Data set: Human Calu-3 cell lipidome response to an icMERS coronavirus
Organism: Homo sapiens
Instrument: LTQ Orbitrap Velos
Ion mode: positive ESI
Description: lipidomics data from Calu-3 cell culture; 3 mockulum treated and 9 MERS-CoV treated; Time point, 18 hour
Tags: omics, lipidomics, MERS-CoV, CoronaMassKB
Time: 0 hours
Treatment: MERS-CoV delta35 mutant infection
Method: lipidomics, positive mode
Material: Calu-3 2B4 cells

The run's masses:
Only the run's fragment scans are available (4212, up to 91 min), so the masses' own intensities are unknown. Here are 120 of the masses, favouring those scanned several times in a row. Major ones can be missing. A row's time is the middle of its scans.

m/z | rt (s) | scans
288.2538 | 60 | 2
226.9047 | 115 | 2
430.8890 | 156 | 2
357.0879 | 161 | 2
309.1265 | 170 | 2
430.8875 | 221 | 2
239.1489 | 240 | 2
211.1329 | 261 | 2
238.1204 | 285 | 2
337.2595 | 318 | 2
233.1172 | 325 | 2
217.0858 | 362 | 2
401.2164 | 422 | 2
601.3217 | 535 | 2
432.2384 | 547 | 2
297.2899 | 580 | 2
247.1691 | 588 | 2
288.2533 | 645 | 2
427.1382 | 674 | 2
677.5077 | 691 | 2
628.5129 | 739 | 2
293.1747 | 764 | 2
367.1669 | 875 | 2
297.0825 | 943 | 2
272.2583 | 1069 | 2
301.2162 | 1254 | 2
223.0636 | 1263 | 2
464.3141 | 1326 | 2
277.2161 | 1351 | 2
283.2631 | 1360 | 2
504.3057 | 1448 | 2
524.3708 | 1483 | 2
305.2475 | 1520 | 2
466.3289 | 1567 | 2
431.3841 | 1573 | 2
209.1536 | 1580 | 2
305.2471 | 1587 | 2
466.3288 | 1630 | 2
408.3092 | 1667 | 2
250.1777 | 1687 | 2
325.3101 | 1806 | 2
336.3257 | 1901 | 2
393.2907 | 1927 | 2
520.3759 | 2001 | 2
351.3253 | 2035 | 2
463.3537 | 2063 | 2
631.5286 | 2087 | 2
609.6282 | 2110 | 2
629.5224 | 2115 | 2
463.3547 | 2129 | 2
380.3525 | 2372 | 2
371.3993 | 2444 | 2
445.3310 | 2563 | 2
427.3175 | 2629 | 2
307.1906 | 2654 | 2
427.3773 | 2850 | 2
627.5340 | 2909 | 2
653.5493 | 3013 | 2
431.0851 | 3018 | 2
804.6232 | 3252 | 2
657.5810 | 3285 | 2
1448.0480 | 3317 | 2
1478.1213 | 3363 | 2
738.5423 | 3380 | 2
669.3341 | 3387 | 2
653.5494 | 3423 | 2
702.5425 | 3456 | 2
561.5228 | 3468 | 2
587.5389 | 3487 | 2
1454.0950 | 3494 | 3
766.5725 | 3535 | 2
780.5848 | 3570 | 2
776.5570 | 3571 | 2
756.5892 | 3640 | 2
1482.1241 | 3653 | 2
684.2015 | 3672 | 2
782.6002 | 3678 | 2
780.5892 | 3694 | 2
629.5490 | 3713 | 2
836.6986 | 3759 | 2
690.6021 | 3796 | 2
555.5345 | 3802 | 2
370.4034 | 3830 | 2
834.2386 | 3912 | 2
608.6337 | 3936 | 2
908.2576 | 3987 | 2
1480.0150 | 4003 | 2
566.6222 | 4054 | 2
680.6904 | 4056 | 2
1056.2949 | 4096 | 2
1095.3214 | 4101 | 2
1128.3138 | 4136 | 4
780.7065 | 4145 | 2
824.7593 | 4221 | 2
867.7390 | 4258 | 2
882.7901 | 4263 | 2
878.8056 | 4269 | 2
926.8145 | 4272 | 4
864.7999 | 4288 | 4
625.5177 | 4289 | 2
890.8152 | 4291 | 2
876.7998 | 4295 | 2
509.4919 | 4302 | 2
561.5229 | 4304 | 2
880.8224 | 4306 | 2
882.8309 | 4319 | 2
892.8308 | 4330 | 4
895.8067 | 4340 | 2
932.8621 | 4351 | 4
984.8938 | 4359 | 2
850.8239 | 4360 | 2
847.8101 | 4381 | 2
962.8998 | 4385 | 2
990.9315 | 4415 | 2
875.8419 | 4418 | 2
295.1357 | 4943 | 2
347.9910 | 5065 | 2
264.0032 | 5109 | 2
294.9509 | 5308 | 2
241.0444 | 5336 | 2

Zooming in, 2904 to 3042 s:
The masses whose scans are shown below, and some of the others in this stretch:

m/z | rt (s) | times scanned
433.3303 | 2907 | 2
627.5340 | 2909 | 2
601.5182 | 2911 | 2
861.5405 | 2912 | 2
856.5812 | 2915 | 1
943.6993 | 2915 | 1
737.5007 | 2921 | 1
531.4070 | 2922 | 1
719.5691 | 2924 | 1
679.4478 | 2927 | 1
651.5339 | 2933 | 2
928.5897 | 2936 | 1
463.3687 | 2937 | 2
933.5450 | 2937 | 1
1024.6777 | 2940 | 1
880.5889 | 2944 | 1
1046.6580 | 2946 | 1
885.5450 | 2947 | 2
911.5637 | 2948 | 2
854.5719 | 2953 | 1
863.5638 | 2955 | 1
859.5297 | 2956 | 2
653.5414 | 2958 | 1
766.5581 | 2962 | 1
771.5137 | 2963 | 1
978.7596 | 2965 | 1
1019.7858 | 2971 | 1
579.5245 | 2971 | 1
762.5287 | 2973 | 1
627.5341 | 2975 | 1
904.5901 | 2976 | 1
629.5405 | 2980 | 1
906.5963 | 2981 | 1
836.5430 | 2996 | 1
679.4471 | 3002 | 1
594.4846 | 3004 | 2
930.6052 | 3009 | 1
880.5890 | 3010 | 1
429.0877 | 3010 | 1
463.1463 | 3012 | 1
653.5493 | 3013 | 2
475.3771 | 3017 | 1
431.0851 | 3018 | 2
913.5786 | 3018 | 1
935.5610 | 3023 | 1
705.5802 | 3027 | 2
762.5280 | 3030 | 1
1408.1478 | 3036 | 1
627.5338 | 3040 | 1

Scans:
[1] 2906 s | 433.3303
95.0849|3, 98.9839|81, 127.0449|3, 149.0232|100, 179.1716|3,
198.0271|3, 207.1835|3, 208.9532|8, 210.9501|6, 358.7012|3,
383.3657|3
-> Ion formula probably C27H45O4+.
Fragment ions:
- m/z 149.0232 C8H5O3+
Candidates for C27H44O4 [M+H]+, with the chance of each:
- 2-O-decyl 1-O-nonyl benzene-1,2-dicarboxylate, CCCCCCCCCCOC(=O)c1ccccc1C(=O)OCCCCCCCCC: 0.16
- something else: 0.84

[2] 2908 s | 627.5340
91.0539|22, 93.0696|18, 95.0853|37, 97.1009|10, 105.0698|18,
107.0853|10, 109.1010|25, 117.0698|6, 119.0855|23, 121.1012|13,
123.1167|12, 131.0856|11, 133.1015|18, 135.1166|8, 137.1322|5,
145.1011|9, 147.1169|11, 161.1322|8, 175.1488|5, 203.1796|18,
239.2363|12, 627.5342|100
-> Likely formula C41H72O5 ([M+H-H2O]+, ion C41H71O4+). Likely class: Glycerolipids.
Fragment ions:
- m/z 91.0539 C7H7+
- m/z 93.0696 C7H9+
- m/z 95.0853 C7H11+
- m/z 97.1009 C7H13+
- m/z 105.0698 C8H9+
- m/z 107.0853 C8H11+
- m/z 109.1010 C8H13+
- m/z 117.0698 C9H9+
- m/z 119.0855 C9H11+
- m/z 121.1012 C9H13+
- m/z 123.1167 C9H15+
- m/z 131.0856 C10H11+
- m/z 133.1015 C10H13+
- m/z 135.1166 C10H15+
- m/z 137.1322 C10H17+
- m/z 145.1011 C11H13+
- m/z 147.1169 C11H15+
- m/z 161.1322 C12H17+
- m/z 175.1488 C13H19+
- m/z 203.1796 C15H23+
- m/z 239.2363 C16H31O+
- m/z 627.5342 precursor

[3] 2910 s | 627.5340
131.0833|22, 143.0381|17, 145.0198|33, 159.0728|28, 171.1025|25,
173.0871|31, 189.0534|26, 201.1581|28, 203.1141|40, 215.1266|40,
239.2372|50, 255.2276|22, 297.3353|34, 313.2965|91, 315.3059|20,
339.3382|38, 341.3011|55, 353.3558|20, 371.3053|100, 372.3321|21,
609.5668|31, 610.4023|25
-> Composition C41H71O4+; not identified further. This scan alone may not settle the call.

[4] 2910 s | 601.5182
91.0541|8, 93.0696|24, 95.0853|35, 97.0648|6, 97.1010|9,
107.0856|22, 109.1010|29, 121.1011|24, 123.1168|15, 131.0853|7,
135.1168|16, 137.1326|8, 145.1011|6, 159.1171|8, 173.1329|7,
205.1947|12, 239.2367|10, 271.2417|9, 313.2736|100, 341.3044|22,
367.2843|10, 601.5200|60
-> Ion formula probably C39H69O4+.
Fragment ions:
- m/z 91.0541 C7H7+
- m/z 93.0696 C7H9+
- m/z 95.0853 C7H11+
- m/z 97.0648 C6H9O+
- m/z 97.1010 C7H13+
- m/z 107.0856 C8H11+
- m/z 109.1010 C8H13+
- m/z 121.1011 C9H13+
- m/z 123.1168 C9H15+
- m/z 131.0853 C10H11+
- m/z 135.1168 C10H15+
- m/z 137.1326 C10H17+
- m/z 145.1011 C11H13+
- m/z 159.1171 C12H15+
- m/z 173.1329 C13H17+
- m/z 205.1947 C15H25+
- m/z 239.2367 C16H31O+
- m/z 271.2417 C20H31+
- m/z 313.2736 C19H37O3+
- m/z 341.3044 C21H41O3+
- m/z 367.2843 C22H39O4+
- m/z 601.5200 precursor

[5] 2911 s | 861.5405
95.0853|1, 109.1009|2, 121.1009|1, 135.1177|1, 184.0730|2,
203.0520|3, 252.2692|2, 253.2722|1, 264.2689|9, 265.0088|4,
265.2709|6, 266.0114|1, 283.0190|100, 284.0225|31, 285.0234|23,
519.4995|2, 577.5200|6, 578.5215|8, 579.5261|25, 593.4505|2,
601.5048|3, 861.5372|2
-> Ion formula probably C43H83NaO13P+. Likely class: Glycerophospholipids.
Fragment ions:
- m/z 265.0088 C6H11NaO8P+
- m/z 283.0190 C6H13NaO9P+
- m/z 577.5200 C37H69O4+
- m/z 861.5372 precursor

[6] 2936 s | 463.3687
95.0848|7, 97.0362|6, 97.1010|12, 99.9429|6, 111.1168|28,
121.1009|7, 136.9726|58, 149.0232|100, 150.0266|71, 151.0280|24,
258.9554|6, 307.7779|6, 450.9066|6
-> Small ions: 121.1009 C9H13+, 111.1168 C8H15+, 97.1010 C7H13+, 95.0848 C7H11+. No confident formula. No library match.

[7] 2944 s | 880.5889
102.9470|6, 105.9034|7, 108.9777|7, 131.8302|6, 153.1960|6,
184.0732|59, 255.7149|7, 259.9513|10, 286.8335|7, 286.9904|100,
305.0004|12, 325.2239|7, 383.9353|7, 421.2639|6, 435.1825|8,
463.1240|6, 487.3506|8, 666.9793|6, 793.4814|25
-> Composition C45H87NO13P+; not identified further. Likely class: Glycerophospholipids. Another ion of the same compound would help confirm this.
Fragment ions:
- m/z 184.0732 C5H15NO4P+
- m/z 286.9904 C9H5NO10+•

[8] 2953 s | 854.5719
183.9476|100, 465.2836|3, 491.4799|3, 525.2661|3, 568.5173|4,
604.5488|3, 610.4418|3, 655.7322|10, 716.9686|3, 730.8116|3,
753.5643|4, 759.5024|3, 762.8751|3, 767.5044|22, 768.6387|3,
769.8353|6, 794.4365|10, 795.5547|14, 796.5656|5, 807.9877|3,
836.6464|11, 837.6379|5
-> Likely the lipid PI 34:1 (C43H81O13P, [M+NH4]+). Another ion of the same compound would help confirm this.
Fragment ions:
- m/z 753.5643 C40H82O10P+ (loss of C3H3NO3)
- m/z 767.5044 C39H76O12P+ (loss of C4H9NO)
- m/z 796.5656 C41H83NO11P+ (loss of C2H2O2)

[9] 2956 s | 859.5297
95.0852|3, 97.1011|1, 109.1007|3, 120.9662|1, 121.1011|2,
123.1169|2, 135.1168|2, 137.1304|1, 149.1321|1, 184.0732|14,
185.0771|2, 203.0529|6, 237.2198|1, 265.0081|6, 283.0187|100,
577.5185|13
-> Elutes with scan 8, and the two masses fit one molecule, C43H81O13P, as [M+NH4]+ there and [M+Na]+ here. That would make the ion C43H81NaO13P+.
Fragment ions:
- m/z 203.0529 C6H12NaO6+
- m/z 265.0081 C6H11NaO8P+
- m/z 283.0187 C6H13NaO9P+
- m/z 577.5185 C37H69O4+

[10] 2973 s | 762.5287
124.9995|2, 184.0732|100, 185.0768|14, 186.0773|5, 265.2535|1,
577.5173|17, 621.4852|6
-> Likely formula C40H76NO10P ([M+H]+, ion C40H77NO10P+). Likely class: Glycerophospholipids.
Fragment ions:
- m/z 184.0732 C5H15NO4P+
- m/z 577.5173 C37H69O4+ (loss of C3H8NO6P)
- m/z 621.4852 C34H70O7P+ (loss of C6H7NO3)

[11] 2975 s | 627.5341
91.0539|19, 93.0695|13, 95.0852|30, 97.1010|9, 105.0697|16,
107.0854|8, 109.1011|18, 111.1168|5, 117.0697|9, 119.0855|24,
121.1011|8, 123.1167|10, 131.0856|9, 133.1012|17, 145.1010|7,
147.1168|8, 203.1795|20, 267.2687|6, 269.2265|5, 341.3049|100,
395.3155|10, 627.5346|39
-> Composition C41H71O4+; not identified further. Likely class: Glycerolipids.
Fragment ions:
- m/z 91.0539 C7H7+
- m/z 93.0695 C7H9+
- m/z 95.0852 C7H11+
- m/z 97.1010 C7H13+
- m/z 105.0697 C8H9+
- m/z 107.0854 C8H11+
- m/z 109.1011 C8H13+
- m/z 111.1168 C8H15+
- m/z 117.0697 C9H9+
- m/z 119.0855 C9H11+
- m/z 121.1011 C9H13+
- m/z 123.1167 C9H15+
- m/z 131.0856 C10H11+
- m/z 133.1012 C10H13+
- m/z 145.1010 C11H13+
- m/z 147.1168 C11H15+
- m/z 203.1795 C15H23+
- m/z 267.2687 C18H35O+
- m/z 269.2265 C20H29+
- m/z 341.3049 C21H41O3+
- m/z 395.3155 C24H43O4+
- m/z 627.5346 precursor

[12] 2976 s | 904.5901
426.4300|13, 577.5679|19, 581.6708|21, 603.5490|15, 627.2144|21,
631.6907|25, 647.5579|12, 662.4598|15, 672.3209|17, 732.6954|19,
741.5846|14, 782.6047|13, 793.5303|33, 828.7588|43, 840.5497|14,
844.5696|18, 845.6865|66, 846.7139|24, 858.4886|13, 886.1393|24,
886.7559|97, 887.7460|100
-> Ion formula probably C47H87NO13P+. Much of the strong signal is not assigned to this ion.

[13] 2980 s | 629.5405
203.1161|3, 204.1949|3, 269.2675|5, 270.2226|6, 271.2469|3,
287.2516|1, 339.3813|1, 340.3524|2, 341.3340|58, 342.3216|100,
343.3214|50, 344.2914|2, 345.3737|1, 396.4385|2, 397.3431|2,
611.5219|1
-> Ion formula probably C41H71O4+. The selected precursor is its M+2 isotope peak.

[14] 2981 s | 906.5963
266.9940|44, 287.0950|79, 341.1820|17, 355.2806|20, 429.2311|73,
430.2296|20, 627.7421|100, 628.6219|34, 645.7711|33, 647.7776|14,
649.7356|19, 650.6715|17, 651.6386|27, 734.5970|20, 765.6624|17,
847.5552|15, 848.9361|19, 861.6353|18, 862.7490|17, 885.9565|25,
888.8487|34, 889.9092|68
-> Ion formula probably C47H87NO13P+. The selected precursor is its M+2 isotope peak.

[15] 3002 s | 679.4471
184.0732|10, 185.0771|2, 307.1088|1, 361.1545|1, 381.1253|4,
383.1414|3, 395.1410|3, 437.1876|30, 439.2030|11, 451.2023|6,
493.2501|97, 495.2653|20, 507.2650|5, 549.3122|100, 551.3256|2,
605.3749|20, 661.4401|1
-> Tentative formulas, best first: C42H64O5P+, score 0.46; C32H63N4O11+, score 0.09. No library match.

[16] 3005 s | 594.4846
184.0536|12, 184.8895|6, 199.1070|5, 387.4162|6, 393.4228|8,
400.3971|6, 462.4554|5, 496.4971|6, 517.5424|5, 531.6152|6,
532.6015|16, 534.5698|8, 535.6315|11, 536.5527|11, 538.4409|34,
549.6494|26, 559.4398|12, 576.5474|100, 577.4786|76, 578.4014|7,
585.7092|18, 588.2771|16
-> Composition C32H69NO6P+; not identified further. This scan alone may not settle the call.

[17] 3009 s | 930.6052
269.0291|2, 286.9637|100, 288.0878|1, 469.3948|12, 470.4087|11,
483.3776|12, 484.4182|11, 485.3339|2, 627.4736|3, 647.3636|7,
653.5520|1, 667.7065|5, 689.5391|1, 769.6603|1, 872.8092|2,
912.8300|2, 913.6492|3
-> Ion formula probably C49H89NO13P+. This scan alone may not settle the call.

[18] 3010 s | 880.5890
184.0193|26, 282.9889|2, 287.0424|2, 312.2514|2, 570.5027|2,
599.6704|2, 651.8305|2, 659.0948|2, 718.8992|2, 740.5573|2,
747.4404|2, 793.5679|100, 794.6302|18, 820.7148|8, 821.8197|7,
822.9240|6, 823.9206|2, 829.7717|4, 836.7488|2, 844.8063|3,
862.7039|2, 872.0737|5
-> Ion formula probably C45H87NO13P+. Another ion of the same compound would help confirm this.

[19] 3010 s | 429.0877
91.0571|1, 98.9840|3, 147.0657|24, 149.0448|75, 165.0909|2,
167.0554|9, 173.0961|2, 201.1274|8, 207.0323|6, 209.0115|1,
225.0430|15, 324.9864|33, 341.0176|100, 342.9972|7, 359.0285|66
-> Likely siloxane background ion.

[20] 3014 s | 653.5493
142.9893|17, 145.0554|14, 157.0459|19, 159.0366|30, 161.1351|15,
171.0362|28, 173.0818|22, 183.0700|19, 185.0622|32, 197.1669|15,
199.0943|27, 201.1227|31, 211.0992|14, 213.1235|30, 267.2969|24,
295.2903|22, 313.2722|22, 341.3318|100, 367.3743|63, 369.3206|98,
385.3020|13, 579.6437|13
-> Composition C43H73O4+; not identified further. This scan alone may not settle the call.

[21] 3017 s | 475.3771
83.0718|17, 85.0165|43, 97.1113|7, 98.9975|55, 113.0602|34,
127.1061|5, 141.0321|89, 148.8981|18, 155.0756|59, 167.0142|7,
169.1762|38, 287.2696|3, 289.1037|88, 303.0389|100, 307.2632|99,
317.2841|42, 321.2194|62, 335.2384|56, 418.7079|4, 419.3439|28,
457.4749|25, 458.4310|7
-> Ion formula probably C30H51O4+. Much of the strong signal is not assigned to this ion.

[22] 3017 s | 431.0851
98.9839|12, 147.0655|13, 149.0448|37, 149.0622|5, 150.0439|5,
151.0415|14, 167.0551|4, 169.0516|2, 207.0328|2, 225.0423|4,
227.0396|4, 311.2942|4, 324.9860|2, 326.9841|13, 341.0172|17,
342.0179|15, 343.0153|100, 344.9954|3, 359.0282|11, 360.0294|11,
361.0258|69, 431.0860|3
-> Likely metal adduct ion.

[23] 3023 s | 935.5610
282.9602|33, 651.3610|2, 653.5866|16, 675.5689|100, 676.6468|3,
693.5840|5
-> Likely formula C49H85O13P ([M+Na]+, ion C49H85NaO13P+). This scan alone may not settle the call.
Fragment ions:
- m/z 282.9602 C8H5NaO8P+
- m/z 653.5866 C44H77O3+
- m/z 693.5840 C39H81O9+

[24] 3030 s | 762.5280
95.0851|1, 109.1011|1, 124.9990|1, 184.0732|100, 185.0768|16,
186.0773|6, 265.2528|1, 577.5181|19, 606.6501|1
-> Likely formula C40H76NO10P ([M+H]+, ion C40H77NO10P+). Likely class: Glycerophospholipids.
Fragment ions:
- m/z 184.0732 C5H15NO4P+
- m/z 577.5181 C37H69O4+ (loss of C3H8NO6P)

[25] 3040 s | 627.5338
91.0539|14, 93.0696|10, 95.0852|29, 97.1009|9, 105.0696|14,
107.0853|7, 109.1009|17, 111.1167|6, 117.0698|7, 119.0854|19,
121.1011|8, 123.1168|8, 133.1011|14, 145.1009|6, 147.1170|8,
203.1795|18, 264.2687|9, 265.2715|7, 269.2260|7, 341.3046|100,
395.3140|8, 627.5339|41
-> Ion formula probably C41H71O4+.
Fragment ions:
- m/z 91.0539 C7H7+
- m/z 93.0696 C7H9+
- m/z 95.0852 C7H11+
- m/z 97.1009 C7H13+
- m/z 105.0696 C8H9+
- m/z 107.0853 C8H11+
- m/z 109.1009 C8H13+
- m/z 111.1167 C8H15+
- m/z 117.0698 C9H9+
- m/z 119.0854 C9H11+
- m/z 121.1011 C9H13+
- m/z 123.1168 C9H15+
- m/z 133.1011 C10H13+
- m/z 145.1009 C11H13+
- m/z 147.1170 C11H15+
- m/z 203.1795 C15H23+
- m/z 269.2260 C20H29+
- m/z 341.3046 C21H41O3+
- m/z 395.3140 C24H43O4+
- m/z 627.5339 precursor

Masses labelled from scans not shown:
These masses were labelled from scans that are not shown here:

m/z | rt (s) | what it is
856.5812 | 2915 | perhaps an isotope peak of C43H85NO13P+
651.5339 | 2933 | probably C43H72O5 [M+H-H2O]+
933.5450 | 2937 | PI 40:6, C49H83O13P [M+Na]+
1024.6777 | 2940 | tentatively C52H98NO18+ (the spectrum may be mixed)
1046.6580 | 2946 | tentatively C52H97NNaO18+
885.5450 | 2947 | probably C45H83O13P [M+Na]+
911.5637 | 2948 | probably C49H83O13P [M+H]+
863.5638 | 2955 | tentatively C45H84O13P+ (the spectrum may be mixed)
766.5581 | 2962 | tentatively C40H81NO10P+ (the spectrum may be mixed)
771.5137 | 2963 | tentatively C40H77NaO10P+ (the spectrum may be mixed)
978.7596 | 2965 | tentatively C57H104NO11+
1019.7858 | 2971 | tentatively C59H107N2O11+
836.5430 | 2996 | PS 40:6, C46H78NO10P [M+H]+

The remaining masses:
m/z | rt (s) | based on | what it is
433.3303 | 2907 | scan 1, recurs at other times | tentatively C27H45O4+ (perhaps background, or a peak's tail)
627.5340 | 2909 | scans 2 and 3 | probably C41H72O5 [M+H-H2O]+
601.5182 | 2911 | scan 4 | tentatively C39H69O4+
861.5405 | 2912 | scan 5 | tentatively C43H83NaO13P+
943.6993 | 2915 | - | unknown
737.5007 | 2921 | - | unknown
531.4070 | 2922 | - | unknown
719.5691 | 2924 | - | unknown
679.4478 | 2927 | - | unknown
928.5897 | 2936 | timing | probably [M+NH4]+ of the molecule that gives 933.5450 (PI 40:6)
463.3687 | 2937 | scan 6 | unknown
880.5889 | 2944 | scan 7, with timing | probably [M+NH4]+ of the molecule that gives 885.5450 (C45H83O13P)
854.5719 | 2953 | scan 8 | likely PI 34:1, C43H81O13P [M+NH4]+
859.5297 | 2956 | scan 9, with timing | probably [M+Na]+ of the molecule that gives 854.5719 (likely PI 34:1)
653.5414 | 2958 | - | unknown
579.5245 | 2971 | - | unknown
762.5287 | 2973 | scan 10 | probably C40H76NO10P [M+H]+
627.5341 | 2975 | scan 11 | C41H71O4+
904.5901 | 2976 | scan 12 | tentatively C47H87NO13P+ (the spectrum may be mixed)
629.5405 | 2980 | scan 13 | perhaps an isotope peak of C41H71O4+
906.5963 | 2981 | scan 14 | perhaps an isotope peak of C47H87NO13P+
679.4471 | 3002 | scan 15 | unknown
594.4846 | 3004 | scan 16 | probably C32H69NO6P+
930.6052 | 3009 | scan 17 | tentatively C49H89NO13P+
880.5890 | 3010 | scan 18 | tentatively C45H87NO13P+
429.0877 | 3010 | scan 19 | probably a siloxane background ion
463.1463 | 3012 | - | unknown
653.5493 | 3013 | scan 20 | probably C43H73O4+
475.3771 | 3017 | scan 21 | tentatively C30H51O4+ (the spectrum may be mixed)
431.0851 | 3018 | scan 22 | probably a metal adduct ion
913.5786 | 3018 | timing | probably [M+H]+ of the molecule that gives 935.5610 (C49H85O13P)
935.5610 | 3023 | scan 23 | probably C49H85O13P [M+Na]+
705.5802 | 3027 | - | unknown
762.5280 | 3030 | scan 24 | probably C40H76NO10P [M+H]+
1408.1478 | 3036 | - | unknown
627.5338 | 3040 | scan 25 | tentatively C41H71O4+

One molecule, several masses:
- At 2937 s, 2 masses probably come from one molecule, PI 40:6 (C49H83O13P): 933.5450 [M+Na]+ and 928.5897 [M+NH4]+.
- At 2947 s, 2 masses probably come from one molecule, C45H83O13P: 885.5450 [M+Na]+ and 880.5889 [M+NH4]+.
- At 2953 s, 2 masses probably come from one molecule, likely PI 34:1 (C43H81O13P): 854.5719 [M+NH4]+ and 859.5297 [M+Na]+.
- At 3023 s, 2 masses probably come from one molecule, C49H85O13P: 935.5610 [M+Na]+ and 913.5786 [M+H]+.